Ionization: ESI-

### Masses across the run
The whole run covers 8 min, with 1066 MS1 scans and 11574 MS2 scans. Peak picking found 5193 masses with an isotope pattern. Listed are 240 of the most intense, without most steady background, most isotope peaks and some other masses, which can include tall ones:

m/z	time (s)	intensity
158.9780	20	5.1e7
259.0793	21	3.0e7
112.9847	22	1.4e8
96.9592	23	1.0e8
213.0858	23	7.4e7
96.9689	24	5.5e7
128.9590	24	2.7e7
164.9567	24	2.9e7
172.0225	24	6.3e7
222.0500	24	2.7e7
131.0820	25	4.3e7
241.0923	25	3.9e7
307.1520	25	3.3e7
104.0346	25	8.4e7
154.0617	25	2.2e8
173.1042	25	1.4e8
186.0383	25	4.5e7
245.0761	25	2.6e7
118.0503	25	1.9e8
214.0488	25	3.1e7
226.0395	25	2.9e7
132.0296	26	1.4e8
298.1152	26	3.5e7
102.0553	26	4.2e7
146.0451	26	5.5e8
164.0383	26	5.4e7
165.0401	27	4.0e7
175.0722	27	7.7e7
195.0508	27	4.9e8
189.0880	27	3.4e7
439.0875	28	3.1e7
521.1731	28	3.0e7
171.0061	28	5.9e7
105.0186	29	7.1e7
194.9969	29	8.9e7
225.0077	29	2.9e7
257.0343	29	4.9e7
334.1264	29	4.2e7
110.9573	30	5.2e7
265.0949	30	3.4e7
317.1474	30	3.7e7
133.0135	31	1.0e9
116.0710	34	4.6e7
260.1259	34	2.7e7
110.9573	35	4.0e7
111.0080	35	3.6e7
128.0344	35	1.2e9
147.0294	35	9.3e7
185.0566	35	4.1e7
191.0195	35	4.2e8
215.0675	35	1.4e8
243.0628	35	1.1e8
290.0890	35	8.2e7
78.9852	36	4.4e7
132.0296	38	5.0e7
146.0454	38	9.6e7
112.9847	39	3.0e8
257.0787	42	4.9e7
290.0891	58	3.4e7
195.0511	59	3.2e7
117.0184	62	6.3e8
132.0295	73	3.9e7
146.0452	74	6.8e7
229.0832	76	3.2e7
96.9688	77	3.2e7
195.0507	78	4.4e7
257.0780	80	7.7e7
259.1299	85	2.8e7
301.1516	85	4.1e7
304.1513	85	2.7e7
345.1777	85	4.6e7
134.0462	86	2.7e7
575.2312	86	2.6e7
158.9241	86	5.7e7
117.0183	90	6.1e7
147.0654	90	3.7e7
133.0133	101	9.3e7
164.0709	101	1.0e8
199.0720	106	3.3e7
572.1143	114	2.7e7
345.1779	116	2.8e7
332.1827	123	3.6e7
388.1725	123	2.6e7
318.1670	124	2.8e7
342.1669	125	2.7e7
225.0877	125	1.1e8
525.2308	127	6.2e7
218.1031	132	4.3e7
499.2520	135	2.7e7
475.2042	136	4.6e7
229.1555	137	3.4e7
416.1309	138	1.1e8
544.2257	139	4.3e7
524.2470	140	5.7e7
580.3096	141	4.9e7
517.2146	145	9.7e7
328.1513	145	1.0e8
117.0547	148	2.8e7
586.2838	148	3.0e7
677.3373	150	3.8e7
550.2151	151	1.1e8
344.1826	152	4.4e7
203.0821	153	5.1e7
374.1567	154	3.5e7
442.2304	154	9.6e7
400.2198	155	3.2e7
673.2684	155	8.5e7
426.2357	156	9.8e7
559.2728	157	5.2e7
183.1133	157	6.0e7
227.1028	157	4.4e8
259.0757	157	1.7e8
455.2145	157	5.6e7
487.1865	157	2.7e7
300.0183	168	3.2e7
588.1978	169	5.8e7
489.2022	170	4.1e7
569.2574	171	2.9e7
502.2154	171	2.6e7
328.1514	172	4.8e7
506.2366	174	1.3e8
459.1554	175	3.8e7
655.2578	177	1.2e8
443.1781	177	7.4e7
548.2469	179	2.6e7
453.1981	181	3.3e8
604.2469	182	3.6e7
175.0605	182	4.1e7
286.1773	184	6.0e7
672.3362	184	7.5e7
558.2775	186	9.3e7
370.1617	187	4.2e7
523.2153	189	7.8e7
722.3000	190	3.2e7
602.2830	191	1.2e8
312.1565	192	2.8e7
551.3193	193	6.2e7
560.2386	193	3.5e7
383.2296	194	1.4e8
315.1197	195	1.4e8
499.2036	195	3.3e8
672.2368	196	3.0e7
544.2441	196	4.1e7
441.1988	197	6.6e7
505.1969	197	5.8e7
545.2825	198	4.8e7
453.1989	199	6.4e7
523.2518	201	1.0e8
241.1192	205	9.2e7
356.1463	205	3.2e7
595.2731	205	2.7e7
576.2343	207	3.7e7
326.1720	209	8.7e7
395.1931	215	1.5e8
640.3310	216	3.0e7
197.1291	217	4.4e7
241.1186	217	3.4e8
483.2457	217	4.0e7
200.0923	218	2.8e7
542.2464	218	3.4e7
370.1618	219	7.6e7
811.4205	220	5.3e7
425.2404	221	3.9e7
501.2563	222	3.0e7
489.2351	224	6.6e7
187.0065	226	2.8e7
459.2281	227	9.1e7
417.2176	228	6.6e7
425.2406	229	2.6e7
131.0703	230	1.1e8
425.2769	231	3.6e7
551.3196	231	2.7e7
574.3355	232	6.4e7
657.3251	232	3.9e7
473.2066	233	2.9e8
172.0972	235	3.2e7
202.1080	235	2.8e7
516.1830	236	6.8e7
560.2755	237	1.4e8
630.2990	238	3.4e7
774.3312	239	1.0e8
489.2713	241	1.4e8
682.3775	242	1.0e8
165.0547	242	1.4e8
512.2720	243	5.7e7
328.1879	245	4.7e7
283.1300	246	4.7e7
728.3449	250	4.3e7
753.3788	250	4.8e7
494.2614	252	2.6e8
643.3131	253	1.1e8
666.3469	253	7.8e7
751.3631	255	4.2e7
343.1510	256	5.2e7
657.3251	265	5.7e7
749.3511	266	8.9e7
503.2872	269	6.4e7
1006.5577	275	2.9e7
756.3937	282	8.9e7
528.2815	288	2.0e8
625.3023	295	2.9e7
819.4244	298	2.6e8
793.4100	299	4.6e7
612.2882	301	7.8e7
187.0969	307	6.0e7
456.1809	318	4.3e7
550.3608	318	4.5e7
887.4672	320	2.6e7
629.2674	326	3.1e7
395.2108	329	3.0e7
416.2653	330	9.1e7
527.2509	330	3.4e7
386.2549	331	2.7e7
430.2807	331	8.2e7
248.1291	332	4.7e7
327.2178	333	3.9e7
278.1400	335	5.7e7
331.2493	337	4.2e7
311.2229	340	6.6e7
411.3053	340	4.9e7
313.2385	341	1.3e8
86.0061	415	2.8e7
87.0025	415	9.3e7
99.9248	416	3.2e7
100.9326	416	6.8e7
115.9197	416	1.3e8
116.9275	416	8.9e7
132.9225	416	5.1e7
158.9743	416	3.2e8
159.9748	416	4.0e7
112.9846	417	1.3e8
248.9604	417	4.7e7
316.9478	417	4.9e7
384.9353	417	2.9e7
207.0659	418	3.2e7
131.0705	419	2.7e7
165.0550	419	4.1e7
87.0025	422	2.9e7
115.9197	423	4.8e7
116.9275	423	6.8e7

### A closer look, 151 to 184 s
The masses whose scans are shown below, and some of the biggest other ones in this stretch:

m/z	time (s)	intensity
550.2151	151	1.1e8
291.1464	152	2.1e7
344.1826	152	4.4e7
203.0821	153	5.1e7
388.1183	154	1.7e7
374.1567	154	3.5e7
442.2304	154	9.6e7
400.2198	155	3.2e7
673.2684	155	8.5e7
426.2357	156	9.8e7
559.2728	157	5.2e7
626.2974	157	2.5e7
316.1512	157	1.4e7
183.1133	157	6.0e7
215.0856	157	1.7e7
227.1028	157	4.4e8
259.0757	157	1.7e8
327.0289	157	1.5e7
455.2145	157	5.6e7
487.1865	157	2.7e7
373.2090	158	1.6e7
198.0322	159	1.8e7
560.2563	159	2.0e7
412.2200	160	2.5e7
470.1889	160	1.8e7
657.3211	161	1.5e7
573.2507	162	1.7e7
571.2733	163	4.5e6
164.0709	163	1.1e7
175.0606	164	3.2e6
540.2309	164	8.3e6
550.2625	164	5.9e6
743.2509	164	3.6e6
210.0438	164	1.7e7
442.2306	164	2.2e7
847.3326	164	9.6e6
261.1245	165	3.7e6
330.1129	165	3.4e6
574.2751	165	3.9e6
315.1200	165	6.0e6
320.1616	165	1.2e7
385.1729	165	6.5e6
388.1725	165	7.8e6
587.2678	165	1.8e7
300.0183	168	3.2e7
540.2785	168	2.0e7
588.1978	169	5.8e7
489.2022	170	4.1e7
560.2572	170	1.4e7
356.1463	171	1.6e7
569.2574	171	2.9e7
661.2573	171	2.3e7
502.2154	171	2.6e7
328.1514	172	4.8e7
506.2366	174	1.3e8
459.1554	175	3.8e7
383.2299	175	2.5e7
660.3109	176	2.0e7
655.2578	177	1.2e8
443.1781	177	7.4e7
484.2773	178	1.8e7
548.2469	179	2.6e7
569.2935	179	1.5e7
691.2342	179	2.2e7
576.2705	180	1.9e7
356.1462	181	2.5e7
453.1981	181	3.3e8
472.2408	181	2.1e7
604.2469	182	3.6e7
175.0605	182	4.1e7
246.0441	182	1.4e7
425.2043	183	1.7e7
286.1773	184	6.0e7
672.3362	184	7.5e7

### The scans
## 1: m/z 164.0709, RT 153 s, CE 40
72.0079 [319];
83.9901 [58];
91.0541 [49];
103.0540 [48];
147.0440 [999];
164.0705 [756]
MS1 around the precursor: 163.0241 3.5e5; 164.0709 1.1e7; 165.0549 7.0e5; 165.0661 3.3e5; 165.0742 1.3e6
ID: Ion formula C9H10NO2-; adduct and structure open. Likely class: Carboxylic acids and derivatives.
Peaks:
72.0079 C2H2NO2- loss of C7H8
91.0541 C7H7- loss of C2H3NO2
103.0540 C8H7- loss of CH3NO2
147.0440 C9H7O2- loss of NH3
164.0705 C9H10NO2- (precursor)

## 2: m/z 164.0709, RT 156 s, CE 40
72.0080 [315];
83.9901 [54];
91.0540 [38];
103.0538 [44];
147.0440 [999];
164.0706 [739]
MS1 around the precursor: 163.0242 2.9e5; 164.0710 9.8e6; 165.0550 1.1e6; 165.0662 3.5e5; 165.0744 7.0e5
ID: Ion formula C9H10NO2-; adduct and structure open. Likely class: Carboxylic acids and derivatives.
Peaks:
72.0080 C2H2NO2- loss of C7H8
103.0538 C8H7- loss of CH3NO2
147.0440 C9H7O2- loss of NH3
164.0706 C9H10NO2- (precursor)

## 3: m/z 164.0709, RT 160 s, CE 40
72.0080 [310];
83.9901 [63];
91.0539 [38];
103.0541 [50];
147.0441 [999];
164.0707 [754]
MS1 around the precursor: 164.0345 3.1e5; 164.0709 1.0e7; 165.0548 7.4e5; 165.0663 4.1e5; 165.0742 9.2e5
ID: Ion formula C9H10NO2-; adduct and structure open. Likely class: Carboxylic acids and derivatives.
Peaks:
72.0080 C2H2NO2- loss of C7H8
103.0541 C8H7- loss of CH3NO2
147.0441 C9H7O2- loss of NH3
164.0707 C9H10NO2- (precursor)

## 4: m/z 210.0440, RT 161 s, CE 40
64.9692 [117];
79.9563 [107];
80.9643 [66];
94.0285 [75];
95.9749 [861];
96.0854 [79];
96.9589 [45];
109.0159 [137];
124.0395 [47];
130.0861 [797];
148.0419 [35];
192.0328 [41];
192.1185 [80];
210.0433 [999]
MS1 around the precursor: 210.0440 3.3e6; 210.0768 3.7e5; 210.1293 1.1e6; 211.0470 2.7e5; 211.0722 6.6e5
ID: C6H12NO5S-; most likely C6H13NO5S as [M-H]-. No structure assigned.
Peaks:
64.9692 HO2S- loss of C6H11NO3
80.9643 HO3S- loss of C6H11NO2
94.0285 C5H4NO-
96.9589 HO4S- loss of C6H11NO
124.0395 C6H6NO2-
130.0861 C6H12NO2- loss of SO3
148.0419 C5H10NO2S- loss of CH2O3
192.0328 C6H10NO4S- loss of H2O
210.0433 C6H12NO5S- (precursor)
Possible structures for C6H13NO5S [M-H]- (probability):
4-methyl-2-(sulfoamino)pentanoic acid, CC(C)CC(NS(=O)(=O)O)C(=O)O 30%
3-methyl-2-(sulfoamino)pentanoic acid, CCC(C)C(NS(=O)(=O)O)C(=O)O 21%
none of these 49%

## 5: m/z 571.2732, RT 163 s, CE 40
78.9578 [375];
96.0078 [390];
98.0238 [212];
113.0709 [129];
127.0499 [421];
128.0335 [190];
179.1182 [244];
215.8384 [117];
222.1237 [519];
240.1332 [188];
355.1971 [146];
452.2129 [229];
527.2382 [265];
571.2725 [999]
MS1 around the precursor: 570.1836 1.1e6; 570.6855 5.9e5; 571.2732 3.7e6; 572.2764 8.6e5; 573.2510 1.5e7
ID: Low-mass fragments fit 113.0709 C5H9N2O-, 98.0238 C4H4NO2-.

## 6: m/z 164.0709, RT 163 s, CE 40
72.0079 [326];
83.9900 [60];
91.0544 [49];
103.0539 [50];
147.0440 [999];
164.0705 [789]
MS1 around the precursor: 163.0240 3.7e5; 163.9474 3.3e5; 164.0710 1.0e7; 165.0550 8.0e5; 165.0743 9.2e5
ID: Phenylalanine, NC(Cc1ccccc1)C(=O)O; C9H11NO2, [M-H]-. No standard was run. Likely class: Carboxylic acids and derivatives.
Peaks:
72.0079 C2H2NO2- loss of C7H8
91.0544 C7H7- (*Cc1ccccc1)
103.0539 C8H7- loss of CH3NO2
147.0440 C9H7O2- loss of NH3
164.0705 C9H10NO2- (precursor)
Possible structures for C9H11NO2 [M-H]- (probability):
Phenylalanine, NC(Cc1ccccc1)C(=O)O 97%
none of these 3%

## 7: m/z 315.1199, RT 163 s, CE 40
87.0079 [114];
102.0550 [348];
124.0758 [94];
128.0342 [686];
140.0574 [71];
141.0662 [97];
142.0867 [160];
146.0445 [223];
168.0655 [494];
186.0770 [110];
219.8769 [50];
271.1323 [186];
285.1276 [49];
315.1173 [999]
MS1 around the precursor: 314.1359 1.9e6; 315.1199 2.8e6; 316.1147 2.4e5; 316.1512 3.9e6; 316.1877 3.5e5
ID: Ion formula C13H19N2O7-; adduct and structure open. Likely class: Carboxylic acids and derivatives.
Peaks:
87.0079 C3H3O3-
102.0550 C4H8NO2-
124.0758 C7H10NO- loss of C6H9NO6
128.0342 C5H6NO3- loss of C8H13NO4
141.0662 C6H9N2O2- loss of C7H10O5
142.0867 C7H12NO2- loss of C6H7NO5
146.0445 C5H8NO4- loss of C8H11NO3
168.0655 C8H10NO3- loss of C5H9NO4
186.0770 C8H12NO4- loss of C5H7NO3
315.1173 C13H19N2O7- (precursor)

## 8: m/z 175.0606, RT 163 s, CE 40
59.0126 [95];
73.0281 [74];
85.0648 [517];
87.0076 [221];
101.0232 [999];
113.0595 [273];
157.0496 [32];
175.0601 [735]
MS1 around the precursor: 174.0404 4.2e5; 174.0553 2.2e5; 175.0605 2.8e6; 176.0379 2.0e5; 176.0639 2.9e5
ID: Ion formula C7H11O5-; adduct and structure open.
Peaks:
59.0126 C2H3O2- loss of C5H8O3
73.0281 C3H5O2- loss of C4H6O3
85.0648 C5H9O- loss of C2H2O4
87.0076 C3H3O3- loss of C4H8O2
101.0232 C4H5O3- loss of C3H6O2
113.0595 C6H9O2- loss of CH2O3
175.0601 C7H11O5- (precursor)

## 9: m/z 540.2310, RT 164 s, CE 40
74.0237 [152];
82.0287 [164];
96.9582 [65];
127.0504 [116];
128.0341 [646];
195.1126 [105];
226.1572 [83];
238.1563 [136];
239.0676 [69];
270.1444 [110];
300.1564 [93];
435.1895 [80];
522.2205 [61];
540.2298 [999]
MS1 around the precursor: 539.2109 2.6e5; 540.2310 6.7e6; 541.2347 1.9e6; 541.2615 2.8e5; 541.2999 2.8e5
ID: Low-mass fragments fit 128.0341 C5H6NO3-, 74.0237 C2H4NO2-. Possible markers: 74.0237 (glycinate).

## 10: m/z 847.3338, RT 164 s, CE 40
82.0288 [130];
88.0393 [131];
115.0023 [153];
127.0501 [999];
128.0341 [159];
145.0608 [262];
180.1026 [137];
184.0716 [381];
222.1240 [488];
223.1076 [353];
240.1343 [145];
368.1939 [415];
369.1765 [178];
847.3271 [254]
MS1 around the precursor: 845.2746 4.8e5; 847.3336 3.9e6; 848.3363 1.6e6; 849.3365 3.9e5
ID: Low-mass fragments fit 128.0341 C5H6NO3-, 115.0023 C4H3O4-, 88.0393 C3H6NO2-.

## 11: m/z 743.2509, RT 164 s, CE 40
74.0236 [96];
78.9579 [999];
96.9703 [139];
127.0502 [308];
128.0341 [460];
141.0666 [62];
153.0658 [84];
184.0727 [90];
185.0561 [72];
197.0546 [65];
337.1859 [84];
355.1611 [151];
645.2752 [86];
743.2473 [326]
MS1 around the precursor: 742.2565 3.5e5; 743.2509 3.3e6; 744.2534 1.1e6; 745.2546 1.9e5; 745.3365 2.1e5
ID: Low-mass fragments fit 128.0341 C5H6NO3-, 74.0236 C2H4NO2-.

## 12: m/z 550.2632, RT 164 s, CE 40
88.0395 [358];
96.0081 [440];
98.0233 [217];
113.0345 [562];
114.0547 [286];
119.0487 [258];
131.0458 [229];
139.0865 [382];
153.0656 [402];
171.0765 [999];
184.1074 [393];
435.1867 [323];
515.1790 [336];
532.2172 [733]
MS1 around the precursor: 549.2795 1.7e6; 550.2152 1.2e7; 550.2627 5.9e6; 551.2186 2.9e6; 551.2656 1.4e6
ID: Low-mass fragments fit 96.0081 C4H2NO2-, 88.0395 C3H6NO2-. The spectrum may be mixed.

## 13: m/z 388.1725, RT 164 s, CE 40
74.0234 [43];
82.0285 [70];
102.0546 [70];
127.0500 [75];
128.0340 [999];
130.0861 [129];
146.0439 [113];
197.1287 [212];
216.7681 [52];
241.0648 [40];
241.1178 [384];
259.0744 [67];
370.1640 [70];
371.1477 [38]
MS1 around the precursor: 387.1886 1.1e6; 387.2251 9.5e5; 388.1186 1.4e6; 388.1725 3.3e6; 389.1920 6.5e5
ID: Ion formula C16H26N3O8-; adduct and structure open. Likely class: Carboxylic acids and derivatives.
Peaks:
74.0234 C2H4NO2-
82.0285 C4H4NO-
102.0546 C4H8NO2-
127.0500 C5H7N2O2-
128.0340 C5H6NO3-
130.0861 C6H12NO2-
146.0439 C5H8NO4-
197.1287 C10H17N2O2- loss of C6H9NO6
241.1178 C11H17N2O4- loss of C5H9NO4

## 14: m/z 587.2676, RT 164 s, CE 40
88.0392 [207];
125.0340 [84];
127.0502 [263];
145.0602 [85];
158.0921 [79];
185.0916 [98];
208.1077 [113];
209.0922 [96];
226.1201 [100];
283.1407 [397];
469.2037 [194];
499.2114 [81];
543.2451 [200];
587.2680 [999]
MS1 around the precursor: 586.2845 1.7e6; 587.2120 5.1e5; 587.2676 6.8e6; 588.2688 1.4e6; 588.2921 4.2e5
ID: Low-mass fragments fit 88.0392 C3H6NO2-. Candidate ion formulas, none certain: C23H43N2O15- 0.15.

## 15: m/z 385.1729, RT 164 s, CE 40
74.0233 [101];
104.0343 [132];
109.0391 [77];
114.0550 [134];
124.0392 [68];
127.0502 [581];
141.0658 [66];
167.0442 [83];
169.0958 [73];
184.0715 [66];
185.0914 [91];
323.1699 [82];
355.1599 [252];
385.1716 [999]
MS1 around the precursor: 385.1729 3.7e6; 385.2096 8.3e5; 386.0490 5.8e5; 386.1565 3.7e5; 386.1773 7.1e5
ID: Precursor loses CH2O to 355.1599. Low-mass fragments fit 114.0550 C5H8NO2-, 104.0343 C3H6NO3-, 74.0233 C2H4NO2-. Possible markers: 74.0233 (glycinate). Candidate ion formulas, none certain: C16H25N4O7- 0.27.

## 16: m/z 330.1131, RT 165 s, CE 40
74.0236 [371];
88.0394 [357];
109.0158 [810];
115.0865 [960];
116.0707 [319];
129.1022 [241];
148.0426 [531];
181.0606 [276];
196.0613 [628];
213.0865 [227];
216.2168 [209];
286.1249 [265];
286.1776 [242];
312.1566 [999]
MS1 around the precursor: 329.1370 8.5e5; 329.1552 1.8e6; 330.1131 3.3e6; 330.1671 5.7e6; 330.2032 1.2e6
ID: Low-mass fragments fit 116.0707 C5H10NO2-, 115.0865 C5H11N2O-, 88.0394 C3H6NO2-, 74.0236 C2H4NO2-. Possible markers: 74.0236 (glycinate). The spectrum may be mixed.

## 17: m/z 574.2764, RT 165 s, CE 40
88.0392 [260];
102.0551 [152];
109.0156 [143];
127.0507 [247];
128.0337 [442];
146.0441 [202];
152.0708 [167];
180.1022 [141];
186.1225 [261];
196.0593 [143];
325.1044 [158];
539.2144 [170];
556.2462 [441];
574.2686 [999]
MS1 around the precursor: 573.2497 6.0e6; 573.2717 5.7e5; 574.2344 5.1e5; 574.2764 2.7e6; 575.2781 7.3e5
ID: Low-mass fragments fit 102.0551 C4H8NO2-, 88.0392 C3H6NO2-.

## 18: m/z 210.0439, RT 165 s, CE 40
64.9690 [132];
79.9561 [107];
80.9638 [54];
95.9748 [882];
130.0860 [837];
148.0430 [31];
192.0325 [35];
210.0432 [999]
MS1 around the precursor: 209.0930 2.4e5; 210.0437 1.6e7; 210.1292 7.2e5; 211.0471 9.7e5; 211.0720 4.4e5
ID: C6H12NO5S-; most likely C6H13NO5S as [M-H]-. No structure assigned.
Peaks:
64.9690 HO2S- loss of C6H11NO3
80.9638 HO3S- loss of C6H11NO2
130.0860 C6H12NO2- loss of SO3
192.0325 C6H10NO4S- loss of H2O
210.0432 C6H12NO5S- (precursor)
Possible structures for C6H13NO5S [M-H]- (probability):
4-methyl-2-(sulfoamino)pentanoic acid, CC(C)CC(NS(=O)(=O)O)C(=O)O 30%
3-methyl-2-(sulfoamino)pentanoic acid, CCC(C)C(NS(=O)(=O)O)C(=O)O 21%
none of these 49%

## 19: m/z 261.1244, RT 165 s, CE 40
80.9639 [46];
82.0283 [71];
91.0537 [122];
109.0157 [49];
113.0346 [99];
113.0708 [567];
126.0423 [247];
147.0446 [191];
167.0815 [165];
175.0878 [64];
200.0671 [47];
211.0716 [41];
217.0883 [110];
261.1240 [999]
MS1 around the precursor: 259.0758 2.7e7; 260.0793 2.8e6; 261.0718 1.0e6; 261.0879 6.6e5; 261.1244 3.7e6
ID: Ion formula probably C14H17N2O3-. This spectrum alone may not be enough to confirm it.
Peaks:
82.0283 C4H4NO- loss of C10H13NO2
91.0537 C7H7- loss of C7H10N2O3
113.0346 C4H5N2O2- loss of C10H12O
113.0708 C5H9N2O- loss of C9H8O2
147.0446 C9H7O2- loss of C5H10N2O
167.0815 C8H11N2O2- loss of C6H6O
261.1240 C14H17N2O3- (precursor)

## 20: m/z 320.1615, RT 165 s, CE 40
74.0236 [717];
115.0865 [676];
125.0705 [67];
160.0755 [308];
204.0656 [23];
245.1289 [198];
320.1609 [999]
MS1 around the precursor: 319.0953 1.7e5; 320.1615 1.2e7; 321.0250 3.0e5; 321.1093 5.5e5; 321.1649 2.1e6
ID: Ion formula C16H22N3O4-; adduct and structure open. Likely class: Polypeptides.
Peaks:
74.0236 C2H4NO2-
115.0865 C5H11N2O-
125.0705 C6H9N2O- loss of C10H13NO3
160.0755 C10H10NO- loss of C6H12N2O3
245.1289 C14H17N2O2- loss of C2H5NO2
320.1609 C16H22N3O4- (precursor)

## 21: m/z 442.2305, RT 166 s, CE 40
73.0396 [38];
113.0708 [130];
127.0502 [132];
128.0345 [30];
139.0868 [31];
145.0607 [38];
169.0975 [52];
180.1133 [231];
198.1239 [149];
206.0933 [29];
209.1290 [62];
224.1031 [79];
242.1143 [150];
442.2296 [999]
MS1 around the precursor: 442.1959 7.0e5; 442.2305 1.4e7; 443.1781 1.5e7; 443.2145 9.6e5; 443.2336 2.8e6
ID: Low-mass fragments fit 128.0345 C5H6NO3-, 113.0708 C5H9N2O-, 73.0396 C2H5N2O-. Candidate ion formulas, none certain: C19H32N5O7- 0.36.

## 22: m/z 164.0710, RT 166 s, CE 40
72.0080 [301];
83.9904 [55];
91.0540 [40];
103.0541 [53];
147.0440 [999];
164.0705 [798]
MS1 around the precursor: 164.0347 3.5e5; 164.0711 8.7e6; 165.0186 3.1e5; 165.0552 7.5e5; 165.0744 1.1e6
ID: Phenylalanine, NC(Cc1ccccc1)C(=O)O; C9H11NO2, [M-H]-. No standard was run. Likely class: Carboxylic acids and derivatives.
Peaks:
72.0080 C2H2NO2- loss of C7H8
91.0540 C7H7- (*Cc1ccccc1)
103.0541 C8H7- loss of CH3NO2
147.0440 C9H7O2- loss of NH3
164.0705 C9H10NO2- (precursor)
Possible structures for C9H11NO2 [M-H]- (probability):
Phenylalanine, NC(Cc1ccccc1)C(=O)O 97%
none of these 3%

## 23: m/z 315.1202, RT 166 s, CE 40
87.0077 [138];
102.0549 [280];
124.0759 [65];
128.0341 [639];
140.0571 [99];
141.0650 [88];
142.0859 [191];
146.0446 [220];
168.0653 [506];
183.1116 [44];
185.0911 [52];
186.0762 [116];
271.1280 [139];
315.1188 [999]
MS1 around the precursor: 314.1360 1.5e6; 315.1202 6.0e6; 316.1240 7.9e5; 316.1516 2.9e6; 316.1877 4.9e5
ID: Ion formula C13H19N2O7-; adduct and structure open. Likely class: Carboxylic acids and derivatives.
Peaks:
87.0077 C3H3O3-
102.0549 C4H8NO2-
124.0759 C7H10NO- loss of C6H9NO6
128.0341 C5H6NO3- loss of C8H13NO4
141.0650 C6H9N2O2- loss of C7H10O5
142.0859 C7H12NO2- loss of C6H7NO5
146.0446 C5H8NO4- loss of C8H11NO3
168.0653 C8H10NO3- loss of C5H9NO4
183.1116 C9H15N2O2- loss of C4H4O5
185.0911 C8H13N2O3- loss of C5H6O4
186.0762 C8H12NO4- loss of C5H7NO3
271.1280 C12H19N2O5- loss of CO2
315.1188 C13H19N2O7- (precursor)

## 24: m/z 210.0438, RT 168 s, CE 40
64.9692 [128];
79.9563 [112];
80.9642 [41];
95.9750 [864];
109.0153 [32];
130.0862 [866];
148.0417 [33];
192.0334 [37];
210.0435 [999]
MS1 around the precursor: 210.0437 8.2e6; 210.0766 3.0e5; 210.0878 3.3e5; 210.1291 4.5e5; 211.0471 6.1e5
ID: C6H12NO5S-; most likely C6H13NO5S as [M-H]-. No structure assigned.
Peaks:
64.9692 HO2S- loss of C6H11NO3
80.9642 HO3S- loss of C6H11NO2
130.0862 C6H12NO2- loss of SO3
192.0334 C6H10NO4S- loss of H2O
210.0435 C6H12NO5S- (precursor)
Possible structures for C6H13NO5S [M-H]- (probability):
4-methyl-2-(sulfoamino)pentanoic acid, CC(C)CC(NS(=O)(=O)O)C(=O)O 30%
3-methyl-2-(sulfoamino)pentanoic acid, CCC(C)C(NS(=O)(=O)O)C(=O)O 21%
none of these 49%

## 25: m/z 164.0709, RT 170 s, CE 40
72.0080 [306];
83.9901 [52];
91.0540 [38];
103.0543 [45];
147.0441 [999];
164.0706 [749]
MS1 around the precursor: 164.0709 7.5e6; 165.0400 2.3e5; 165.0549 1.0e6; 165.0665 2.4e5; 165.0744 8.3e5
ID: Phenylalanine, NC(Cc1ccccc1)C(=O)O; C9H11NO2, [M-H]-. No standard was run. Likely class: Carboxylic acids and derivatives.
Peaks:
72.0080 C2H2NO2- loss of C7H8
103.0543 C8H7- loss of CH3NO2
147.0441 C9H7O2- loss of NH3
164.0706 C9H10NO2- (precursor)
Possible structures for C9H11NO2 [M-H]- (probability):
Phenylalanine, NC(Cc1ccccc1)C(=O)O 97%
none of these 3%

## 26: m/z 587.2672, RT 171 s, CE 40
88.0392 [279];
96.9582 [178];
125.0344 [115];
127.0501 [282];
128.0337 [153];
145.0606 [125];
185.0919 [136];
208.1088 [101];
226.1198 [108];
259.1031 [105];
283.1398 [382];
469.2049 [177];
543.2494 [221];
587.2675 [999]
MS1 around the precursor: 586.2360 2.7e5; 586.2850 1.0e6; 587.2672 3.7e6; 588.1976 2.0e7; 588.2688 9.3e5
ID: Low-mass fragments fit 88.0392 C3H6NO2-.

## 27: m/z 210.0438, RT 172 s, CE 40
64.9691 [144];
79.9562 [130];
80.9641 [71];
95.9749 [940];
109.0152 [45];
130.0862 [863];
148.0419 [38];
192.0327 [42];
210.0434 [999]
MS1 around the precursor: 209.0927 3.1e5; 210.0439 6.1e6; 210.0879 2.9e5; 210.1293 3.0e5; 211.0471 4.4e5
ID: C6H12NO5S-; most likely C6H13NO5S as [M-H]-. No structure assigned.
Peaks:
64.9691 HO2S- loss of C6H11NO3
80.9641 HO3S- loss of C6H11NO2
130.0862 C6H12NO2- loss of SO3
148.0419 C5H10NO2S- loss of CH2O3
192.0327 C6H10NO4S- loss of H2O
210.0434 C6H12NO5S- (precursor)
Possible structures for C6H13NO5S [M-H]- (probability):
4-methyl-2-(sulfoamino)pentanoic acid, CC(C)CC(NS(=O)(=O)O)C(=O)O 30%
3-methyl-2-(sulfoamino)pentanoic acid, CCC(C)C(NS(=O)(=O)O)C(=O)O 21%
none of these 49%

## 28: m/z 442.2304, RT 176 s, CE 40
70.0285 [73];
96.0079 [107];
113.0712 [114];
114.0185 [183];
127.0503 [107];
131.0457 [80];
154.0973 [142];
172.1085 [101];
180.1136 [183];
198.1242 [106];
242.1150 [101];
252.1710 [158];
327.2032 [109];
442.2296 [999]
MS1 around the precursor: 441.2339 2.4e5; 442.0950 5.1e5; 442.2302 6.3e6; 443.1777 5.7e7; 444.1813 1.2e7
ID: Low-mass fragments fit 114.0185 C4H4NO3-, 113.0712 C5H9N2O-, 70.0285 C3H4NO-. Candidate ion formulas, none certain: C19H32N5O7- 0.36.

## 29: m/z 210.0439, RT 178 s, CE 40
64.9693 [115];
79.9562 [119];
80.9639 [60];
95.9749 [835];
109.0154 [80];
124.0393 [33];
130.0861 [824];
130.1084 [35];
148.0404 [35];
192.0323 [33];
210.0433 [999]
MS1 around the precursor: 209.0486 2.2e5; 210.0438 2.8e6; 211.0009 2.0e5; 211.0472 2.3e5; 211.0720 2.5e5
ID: C6H12NO5S-; most likely C6H13NO5S as [M-H]-. No structure assigned.
Peaks:
64.9693 HO2S- loss of C6H11NO3
80.9639 HO3S- loss of C6H11NO2
130.0861 C6H12NO2- loss of SO3
210.0433 C6H12NO5S- (precursor)
Possible structures for C6H13NO5S [M-H]- (probability):
4-methyl-2-(sulfoamino)pentanoic acid, CC(C)CC(NS(=O)(=O)O)C(=O)O 30%
3-methyl-2-(sulfoamino)pentanoic acid, CCC(C)C(NS(=O)(=O)O)C(=O)O 21%
none of these 49%

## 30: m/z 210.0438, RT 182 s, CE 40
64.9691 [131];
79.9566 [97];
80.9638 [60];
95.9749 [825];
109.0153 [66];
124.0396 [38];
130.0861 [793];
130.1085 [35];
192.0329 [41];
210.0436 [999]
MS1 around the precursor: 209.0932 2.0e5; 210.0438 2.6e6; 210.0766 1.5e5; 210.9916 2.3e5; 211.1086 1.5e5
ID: C6H12NO5S-; most likely C6H13NO5S as [M-H]-. No structure assigned.
Peaks:
64.9691 HO2S- loss of C6H11NO3
80.9638 HO3S- loss of C6H11NO2
124.0396 C6H6NO2-
130.0861 C6H12NO2- loss of SO3
192.0329 C6H10NO4S- loss of H2O
210.0436 C6H12NO5S- (precursor)
Possible structures for C6H13NO5S [M-H]- (probability):
4-methyl-2-(sulfoamino)pentanoic acid, CC(C)CC(NS(=O)(=O)O)C(=O)O 30%
3-methyl-2-(sulfoamino)pentanoic acid, CCC(C)C(NS(=O)(=O)O)C(=O)O 21%
none of these 49%

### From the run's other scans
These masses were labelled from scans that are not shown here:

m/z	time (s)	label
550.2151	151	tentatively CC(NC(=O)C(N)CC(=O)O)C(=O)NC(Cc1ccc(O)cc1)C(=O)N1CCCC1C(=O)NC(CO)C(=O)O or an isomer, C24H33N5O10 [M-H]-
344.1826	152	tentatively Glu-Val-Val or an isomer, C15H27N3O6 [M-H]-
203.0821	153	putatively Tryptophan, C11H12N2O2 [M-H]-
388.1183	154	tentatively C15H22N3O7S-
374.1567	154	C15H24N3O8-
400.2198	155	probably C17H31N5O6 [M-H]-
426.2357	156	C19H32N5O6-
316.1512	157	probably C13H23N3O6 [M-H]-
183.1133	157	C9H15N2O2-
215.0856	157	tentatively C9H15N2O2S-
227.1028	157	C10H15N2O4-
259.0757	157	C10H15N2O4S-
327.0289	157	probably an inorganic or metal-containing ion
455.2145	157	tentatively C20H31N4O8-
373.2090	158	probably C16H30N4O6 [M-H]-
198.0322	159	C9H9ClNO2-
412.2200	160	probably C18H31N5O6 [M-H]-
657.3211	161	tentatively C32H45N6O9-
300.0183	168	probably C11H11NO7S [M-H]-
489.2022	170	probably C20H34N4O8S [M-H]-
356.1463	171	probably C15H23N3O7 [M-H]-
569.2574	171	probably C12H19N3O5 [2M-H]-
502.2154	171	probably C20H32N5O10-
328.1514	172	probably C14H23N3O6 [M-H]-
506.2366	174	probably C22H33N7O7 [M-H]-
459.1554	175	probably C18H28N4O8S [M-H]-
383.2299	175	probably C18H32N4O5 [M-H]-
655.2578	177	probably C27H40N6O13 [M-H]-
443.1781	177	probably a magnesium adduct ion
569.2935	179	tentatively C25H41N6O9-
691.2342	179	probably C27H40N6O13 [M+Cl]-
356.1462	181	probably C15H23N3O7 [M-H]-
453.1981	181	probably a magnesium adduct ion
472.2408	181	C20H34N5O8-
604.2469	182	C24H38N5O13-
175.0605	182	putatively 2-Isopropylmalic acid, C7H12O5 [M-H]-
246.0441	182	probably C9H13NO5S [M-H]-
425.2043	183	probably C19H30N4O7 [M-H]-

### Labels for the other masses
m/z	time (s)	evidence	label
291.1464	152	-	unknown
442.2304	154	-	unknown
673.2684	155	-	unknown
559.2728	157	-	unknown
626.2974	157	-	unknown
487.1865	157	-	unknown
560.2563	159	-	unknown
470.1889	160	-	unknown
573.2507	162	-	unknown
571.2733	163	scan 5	unknown
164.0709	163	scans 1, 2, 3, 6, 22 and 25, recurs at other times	Phenylalanine, C9H11NO2 [M-H]- (perhaps background, or a peak's tail)
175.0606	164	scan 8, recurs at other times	C7H11O5- (perhaps background, or a peak's tail)
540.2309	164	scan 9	unknown
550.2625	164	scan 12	unknown
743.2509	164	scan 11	unknown
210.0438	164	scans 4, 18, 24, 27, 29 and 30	probably C6H13NO5S [M-H]-
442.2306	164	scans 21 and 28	unknown
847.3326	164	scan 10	unknown
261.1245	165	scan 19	tentatively C14H17N2O3-
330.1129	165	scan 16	unknown
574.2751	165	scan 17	unknown
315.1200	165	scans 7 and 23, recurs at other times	C13H19N2O7- (perhaps background, or a peak's tail)
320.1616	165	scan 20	C16H22N3O4-
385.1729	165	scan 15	unknown
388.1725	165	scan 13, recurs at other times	C16H26N3O8- (perhaps background, or a peak's tail)
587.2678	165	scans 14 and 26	unknown
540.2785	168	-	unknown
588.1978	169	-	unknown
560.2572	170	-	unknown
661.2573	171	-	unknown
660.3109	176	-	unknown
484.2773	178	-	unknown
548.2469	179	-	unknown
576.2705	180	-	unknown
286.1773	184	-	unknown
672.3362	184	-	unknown